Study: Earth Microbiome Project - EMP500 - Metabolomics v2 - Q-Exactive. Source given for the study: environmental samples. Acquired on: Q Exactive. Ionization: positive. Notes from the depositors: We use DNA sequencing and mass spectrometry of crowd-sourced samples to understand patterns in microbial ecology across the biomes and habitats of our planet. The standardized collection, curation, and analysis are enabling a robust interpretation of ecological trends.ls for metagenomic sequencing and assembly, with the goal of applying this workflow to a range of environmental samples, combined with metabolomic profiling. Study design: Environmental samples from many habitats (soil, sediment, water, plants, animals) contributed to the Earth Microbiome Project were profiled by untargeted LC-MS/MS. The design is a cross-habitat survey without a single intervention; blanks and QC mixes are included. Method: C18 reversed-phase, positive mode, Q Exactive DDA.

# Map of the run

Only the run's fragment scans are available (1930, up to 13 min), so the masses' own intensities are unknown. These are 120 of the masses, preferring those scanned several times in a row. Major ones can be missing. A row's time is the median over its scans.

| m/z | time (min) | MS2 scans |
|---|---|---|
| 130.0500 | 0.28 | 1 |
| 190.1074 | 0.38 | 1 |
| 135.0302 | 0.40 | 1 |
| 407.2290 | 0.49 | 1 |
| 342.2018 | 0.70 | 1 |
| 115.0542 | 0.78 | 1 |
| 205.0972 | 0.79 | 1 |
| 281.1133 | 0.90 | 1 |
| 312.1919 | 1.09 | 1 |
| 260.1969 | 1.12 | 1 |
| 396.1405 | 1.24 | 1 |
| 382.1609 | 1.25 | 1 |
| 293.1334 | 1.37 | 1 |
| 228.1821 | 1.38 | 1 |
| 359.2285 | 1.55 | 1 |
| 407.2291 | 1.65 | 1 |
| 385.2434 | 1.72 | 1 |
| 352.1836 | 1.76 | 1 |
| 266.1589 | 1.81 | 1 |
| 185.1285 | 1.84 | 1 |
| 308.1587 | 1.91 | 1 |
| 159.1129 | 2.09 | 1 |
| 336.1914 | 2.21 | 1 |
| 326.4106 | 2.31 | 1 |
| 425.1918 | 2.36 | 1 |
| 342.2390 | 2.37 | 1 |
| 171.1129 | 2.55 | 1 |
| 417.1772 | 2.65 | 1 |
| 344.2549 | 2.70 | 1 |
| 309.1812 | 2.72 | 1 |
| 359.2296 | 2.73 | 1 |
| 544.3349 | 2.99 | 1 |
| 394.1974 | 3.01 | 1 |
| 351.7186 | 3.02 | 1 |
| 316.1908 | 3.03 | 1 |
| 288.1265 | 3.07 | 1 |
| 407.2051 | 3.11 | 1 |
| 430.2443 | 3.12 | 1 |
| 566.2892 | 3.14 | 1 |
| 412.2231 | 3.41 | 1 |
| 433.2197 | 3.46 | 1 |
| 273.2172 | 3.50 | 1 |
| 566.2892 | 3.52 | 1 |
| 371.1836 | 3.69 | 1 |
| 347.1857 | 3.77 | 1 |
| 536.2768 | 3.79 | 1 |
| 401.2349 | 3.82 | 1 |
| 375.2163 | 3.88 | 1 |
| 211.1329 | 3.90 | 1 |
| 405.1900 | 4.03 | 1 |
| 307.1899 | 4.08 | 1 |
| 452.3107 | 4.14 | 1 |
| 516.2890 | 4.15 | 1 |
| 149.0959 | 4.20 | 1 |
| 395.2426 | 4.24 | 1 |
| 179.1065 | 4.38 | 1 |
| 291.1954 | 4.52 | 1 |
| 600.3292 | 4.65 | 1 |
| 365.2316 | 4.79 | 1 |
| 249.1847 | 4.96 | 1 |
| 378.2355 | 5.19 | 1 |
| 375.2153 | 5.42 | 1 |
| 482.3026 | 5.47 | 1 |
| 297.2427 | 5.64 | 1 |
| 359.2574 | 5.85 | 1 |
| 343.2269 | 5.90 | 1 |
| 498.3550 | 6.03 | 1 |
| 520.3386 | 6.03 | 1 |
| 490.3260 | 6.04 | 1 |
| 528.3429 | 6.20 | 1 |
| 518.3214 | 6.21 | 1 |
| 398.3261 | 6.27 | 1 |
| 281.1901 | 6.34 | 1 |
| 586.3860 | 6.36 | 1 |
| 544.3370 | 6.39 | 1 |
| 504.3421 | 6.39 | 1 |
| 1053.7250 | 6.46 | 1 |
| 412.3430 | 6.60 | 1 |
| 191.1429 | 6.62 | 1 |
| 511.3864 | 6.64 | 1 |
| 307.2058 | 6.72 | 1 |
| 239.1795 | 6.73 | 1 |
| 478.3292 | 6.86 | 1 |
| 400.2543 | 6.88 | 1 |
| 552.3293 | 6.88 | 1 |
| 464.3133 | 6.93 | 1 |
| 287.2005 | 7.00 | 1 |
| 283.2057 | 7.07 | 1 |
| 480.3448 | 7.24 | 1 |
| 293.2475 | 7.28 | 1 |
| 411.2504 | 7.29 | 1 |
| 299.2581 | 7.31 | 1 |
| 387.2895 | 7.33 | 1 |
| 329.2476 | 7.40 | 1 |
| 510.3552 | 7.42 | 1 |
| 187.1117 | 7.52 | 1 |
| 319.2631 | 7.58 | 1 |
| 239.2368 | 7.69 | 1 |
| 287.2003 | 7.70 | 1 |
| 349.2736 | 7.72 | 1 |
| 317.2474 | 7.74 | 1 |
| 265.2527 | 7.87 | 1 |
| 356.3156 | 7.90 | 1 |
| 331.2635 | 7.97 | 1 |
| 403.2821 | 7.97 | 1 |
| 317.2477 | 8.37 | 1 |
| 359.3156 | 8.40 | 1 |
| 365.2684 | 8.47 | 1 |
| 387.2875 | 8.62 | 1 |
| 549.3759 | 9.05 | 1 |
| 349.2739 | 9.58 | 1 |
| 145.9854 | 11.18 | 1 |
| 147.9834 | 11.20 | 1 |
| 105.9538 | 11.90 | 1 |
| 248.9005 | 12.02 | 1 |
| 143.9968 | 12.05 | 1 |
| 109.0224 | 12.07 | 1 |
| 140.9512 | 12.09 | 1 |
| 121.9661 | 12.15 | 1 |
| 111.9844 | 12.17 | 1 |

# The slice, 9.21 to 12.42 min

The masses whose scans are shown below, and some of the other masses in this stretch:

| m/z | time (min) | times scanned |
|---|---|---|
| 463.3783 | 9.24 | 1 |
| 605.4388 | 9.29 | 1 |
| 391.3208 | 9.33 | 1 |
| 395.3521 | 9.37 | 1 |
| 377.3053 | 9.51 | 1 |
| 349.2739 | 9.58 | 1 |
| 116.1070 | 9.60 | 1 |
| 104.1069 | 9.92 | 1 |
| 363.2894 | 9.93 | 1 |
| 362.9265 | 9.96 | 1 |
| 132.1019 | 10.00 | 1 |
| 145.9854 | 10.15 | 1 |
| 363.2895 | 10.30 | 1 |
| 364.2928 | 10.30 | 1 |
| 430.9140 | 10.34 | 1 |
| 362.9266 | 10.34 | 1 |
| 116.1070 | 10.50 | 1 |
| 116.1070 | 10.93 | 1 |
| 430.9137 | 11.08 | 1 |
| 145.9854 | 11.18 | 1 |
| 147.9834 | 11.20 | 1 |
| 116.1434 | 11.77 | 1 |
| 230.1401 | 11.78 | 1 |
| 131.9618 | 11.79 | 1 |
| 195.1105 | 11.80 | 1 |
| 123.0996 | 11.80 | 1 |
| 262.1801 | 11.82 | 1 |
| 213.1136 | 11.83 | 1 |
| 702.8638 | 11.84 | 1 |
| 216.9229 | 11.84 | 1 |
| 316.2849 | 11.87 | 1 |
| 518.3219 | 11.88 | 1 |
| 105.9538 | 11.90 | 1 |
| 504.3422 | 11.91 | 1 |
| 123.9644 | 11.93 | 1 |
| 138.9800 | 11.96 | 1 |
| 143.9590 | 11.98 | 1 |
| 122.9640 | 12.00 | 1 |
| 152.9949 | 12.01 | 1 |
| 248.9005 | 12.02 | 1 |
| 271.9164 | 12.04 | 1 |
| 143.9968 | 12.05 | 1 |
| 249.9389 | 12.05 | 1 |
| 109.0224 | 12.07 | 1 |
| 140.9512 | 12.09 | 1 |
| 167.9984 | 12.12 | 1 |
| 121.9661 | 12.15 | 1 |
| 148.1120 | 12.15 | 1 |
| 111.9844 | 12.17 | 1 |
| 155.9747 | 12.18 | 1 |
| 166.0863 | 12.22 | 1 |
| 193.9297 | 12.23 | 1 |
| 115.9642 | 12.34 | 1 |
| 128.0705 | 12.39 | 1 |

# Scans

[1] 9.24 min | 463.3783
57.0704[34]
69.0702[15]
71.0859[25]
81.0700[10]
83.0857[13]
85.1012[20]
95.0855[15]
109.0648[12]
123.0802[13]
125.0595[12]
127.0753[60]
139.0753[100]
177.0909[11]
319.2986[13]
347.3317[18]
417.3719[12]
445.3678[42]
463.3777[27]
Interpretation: Fragments: 445.3678 C29H49O3+, 139.0753 C8H11O2+, 127.0753 C7H11O2+. The ion is C29H51O4+. (p = 0.98)

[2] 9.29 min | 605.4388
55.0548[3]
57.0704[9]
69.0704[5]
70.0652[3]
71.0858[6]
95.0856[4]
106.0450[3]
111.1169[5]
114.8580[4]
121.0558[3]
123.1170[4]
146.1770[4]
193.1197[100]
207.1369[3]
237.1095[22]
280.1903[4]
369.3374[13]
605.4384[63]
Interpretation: Fragments with one fitting formula: 71.0858 C5H11+, 57.0704 C4H9+.

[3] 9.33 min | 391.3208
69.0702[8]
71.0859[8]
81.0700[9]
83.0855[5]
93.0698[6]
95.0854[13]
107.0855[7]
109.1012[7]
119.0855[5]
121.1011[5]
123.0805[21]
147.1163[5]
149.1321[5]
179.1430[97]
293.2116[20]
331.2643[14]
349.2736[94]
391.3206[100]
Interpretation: Ion formula probably C25H43O3+. (p = 0.70)

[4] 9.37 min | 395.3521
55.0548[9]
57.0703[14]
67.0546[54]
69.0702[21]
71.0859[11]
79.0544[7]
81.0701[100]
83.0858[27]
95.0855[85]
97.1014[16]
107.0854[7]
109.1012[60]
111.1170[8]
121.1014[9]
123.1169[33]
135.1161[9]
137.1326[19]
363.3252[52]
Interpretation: The ion is C25H47O3+. (p = 1.00) Class: Fatty Acyls.

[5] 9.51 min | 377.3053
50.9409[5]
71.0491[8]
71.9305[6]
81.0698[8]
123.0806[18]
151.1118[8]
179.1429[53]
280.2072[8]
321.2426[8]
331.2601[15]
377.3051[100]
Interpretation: Ion formula probably C24H41O3+. (p = 0.65)

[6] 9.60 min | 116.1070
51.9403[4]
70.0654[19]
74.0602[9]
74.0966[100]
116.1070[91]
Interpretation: The ion is C6H14NO+. (p = 1.00)

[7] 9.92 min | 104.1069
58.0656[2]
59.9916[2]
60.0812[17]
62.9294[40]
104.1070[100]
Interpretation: The ion is C5H14NO+.

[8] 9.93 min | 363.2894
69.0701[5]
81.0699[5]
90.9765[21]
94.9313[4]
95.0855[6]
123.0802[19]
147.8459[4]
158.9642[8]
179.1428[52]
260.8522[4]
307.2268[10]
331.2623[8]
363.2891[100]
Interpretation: The ion is C23H39O3+. (p = 0.94) Class: Fatty Acyls. This scan alone may not settle the call.

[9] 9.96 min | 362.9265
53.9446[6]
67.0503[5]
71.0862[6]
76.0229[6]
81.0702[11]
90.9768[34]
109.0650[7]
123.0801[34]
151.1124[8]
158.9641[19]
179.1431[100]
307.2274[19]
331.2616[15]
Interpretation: Reads as salt cluster ion. This scan alone may not settle the call. (p = 0.92)

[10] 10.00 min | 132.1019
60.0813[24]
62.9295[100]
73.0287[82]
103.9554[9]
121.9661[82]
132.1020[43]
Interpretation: Likely formula C6H14NO2 ([M]+, ion C6H14NO2+). Some main peaks are unassigned, so the spectrum may be mixed.

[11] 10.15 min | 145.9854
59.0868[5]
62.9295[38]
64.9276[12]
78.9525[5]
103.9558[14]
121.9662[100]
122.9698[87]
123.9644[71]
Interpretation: Reads as inorganic or metal-containing ion. (p = 0.80)

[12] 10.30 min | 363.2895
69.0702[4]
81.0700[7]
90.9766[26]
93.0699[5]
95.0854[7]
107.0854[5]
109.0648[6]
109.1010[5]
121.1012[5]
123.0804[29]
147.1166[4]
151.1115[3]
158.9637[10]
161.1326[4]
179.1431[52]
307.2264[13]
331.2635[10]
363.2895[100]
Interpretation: Tentatively methyl 11-(3,4-dimethyl-5-pentylfuran-2-yl)undec-10-enoate, CCCCCc1oc(C=CCCCCCCCCC(=O)OC)c(C)c1C or a related isomer (C23H38O3, [M+H]+). (p = 0.52).
Possible structures for C23H38O3 [M+H]+ (probability):
- methyl 11-(3,4-dimethyl-5-pentylfuran-2-yl)undec-10-enoate, CCCCCc1oc(C=CCCCCCCCCC(=O)OC)c(C)c1C (0.40)
- not listed (0.60)

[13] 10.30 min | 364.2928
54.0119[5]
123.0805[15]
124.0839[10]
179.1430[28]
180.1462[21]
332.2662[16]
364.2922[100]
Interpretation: The ion is C23H39O3+. The selected precursor is its M+1 isotope peak.

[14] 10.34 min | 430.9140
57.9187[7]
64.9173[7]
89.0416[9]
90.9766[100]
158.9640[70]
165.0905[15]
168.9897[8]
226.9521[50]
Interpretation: Reads as salt cluster ion. (p = 0.84)

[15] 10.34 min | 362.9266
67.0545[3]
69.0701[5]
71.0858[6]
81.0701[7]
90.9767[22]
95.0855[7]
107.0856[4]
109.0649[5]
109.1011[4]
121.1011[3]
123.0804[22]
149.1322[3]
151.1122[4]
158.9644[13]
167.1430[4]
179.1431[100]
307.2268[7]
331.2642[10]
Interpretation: Reads as salt cluster ion. This scan alone may not settle the call. (p = 0.78)

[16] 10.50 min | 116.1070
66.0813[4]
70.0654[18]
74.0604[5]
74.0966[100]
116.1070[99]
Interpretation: Assigned ions: 74.0966 C4H12N+, 70.0654 C4H8N+. The ion is C6H14NO+. (p = 1.00)

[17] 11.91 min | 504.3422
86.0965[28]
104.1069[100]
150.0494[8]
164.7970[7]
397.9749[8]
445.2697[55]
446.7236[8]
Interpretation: Assigned product ions: 445.2697 C21H43NaO6P+, 104.1069 C5H14NO+, 86.0965 C5H12N+. Tentatively the lipid LPC O-16:0 (C24H52NO6P, [M+Na]+). (p = 0.63)

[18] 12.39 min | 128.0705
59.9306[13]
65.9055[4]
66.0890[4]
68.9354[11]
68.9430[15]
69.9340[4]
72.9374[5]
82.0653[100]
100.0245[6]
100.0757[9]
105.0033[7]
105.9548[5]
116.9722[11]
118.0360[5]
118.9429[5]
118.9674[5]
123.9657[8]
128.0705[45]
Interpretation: The ion is C6H10NO2+. (p = 0.95) Class: Carboxylic acids and derivatives.

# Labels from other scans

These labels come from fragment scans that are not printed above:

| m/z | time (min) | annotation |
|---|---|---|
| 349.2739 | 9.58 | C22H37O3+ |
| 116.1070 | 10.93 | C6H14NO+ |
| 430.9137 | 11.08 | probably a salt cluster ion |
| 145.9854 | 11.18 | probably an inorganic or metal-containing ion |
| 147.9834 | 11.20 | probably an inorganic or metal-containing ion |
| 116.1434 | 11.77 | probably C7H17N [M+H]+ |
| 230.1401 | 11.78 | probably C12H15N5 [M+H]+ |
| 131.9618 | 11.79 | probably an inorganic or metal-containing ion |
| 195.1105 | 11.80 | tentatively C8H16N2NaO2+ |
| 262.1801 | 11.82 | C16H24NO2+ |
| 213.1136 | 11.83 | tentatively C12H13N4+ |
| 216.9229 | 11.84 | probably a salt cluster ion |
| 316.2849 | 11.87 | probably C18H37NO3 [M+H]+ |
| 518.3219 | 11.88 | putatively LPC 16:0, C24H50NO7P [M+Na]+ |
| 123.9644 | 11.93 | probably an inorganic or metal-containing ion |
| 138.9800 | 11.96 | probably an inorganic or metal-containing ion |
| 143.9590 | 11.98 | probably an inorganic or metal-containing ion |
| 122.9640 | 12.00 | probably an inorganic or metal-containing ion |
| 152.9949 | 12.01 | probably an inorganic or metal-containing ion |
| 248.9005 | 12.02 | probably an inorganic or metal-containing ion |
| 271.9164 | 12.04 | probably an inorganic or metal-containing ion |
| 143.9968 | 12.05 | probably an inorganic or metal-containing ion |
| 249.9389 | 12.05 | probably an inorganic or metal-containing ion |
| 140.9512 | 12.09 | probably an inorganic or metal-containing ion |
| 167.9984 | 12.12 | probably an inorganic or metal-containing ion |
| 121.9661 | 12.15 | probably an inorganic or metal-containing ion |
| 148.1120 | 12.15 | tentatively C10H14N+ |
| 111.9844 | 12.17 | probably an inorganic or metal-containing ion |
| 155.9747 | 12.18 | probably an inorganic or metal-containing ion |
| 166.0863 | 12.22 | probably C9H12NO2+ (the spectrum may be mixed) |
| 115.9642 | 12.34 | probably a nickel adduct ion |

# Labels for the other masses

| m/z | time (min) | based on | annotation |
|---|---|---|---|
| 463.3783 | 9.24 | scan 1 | C29H51O4+ |
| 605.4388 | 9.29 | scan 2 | unknown |
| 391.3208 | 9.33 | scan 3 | tentatively C25H43O3+ |
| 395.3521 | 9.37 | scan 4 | C25H47O3+ |
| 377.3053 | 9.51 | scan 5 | tentatively C24H41O3+ |
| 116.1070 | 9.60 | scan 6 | C6H14NO+ |
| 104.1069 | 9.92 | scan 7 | probably C5H14NO+ |
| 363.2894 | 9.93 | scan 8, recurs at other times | probably C23H39O3+ (perhaps background, or a peak's tail) |
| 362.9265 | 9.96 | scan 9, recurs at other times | probably a salt cluster ion (perhaps background, or a peak's tail) |
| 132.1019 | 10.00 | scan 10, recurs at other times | probably C6H14NO2 [M]+ (the spectrum may be mixed) (perhaps background, or a peak's tail) |
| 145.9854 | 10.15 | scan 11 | probably an inorganic or metal-containing ion |
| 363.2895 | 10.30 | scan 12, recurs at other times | tentatively methyl 11-(3,4-dimethyl-5-pentylfuran-2-yl)undec-10-enoate or an isomer, C23H38O3 [M+H]+ (perhaps background, or a peak's tail) |
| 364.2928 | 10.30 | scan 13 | perhaps an isotope peak of C23H39O3+ |
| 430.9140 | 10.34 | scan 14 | probably a salt cluster ion |
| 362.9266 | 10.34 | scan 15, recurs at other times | probably a salt cluster ion (perhaps background, or a peak's tail) |
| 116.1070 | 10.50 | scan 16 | C6H14NO+ |
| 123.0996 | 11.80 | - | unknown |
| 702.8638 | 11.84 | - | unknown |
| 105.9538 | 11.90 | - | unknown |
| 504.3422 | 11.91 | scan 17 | tentatively LPC O-16:0, C24H52NO6P [M+Na]+ |
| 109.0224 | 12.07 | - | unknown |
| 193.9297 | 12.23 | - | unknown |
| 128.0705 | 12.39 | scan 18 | C6H10NO2+ |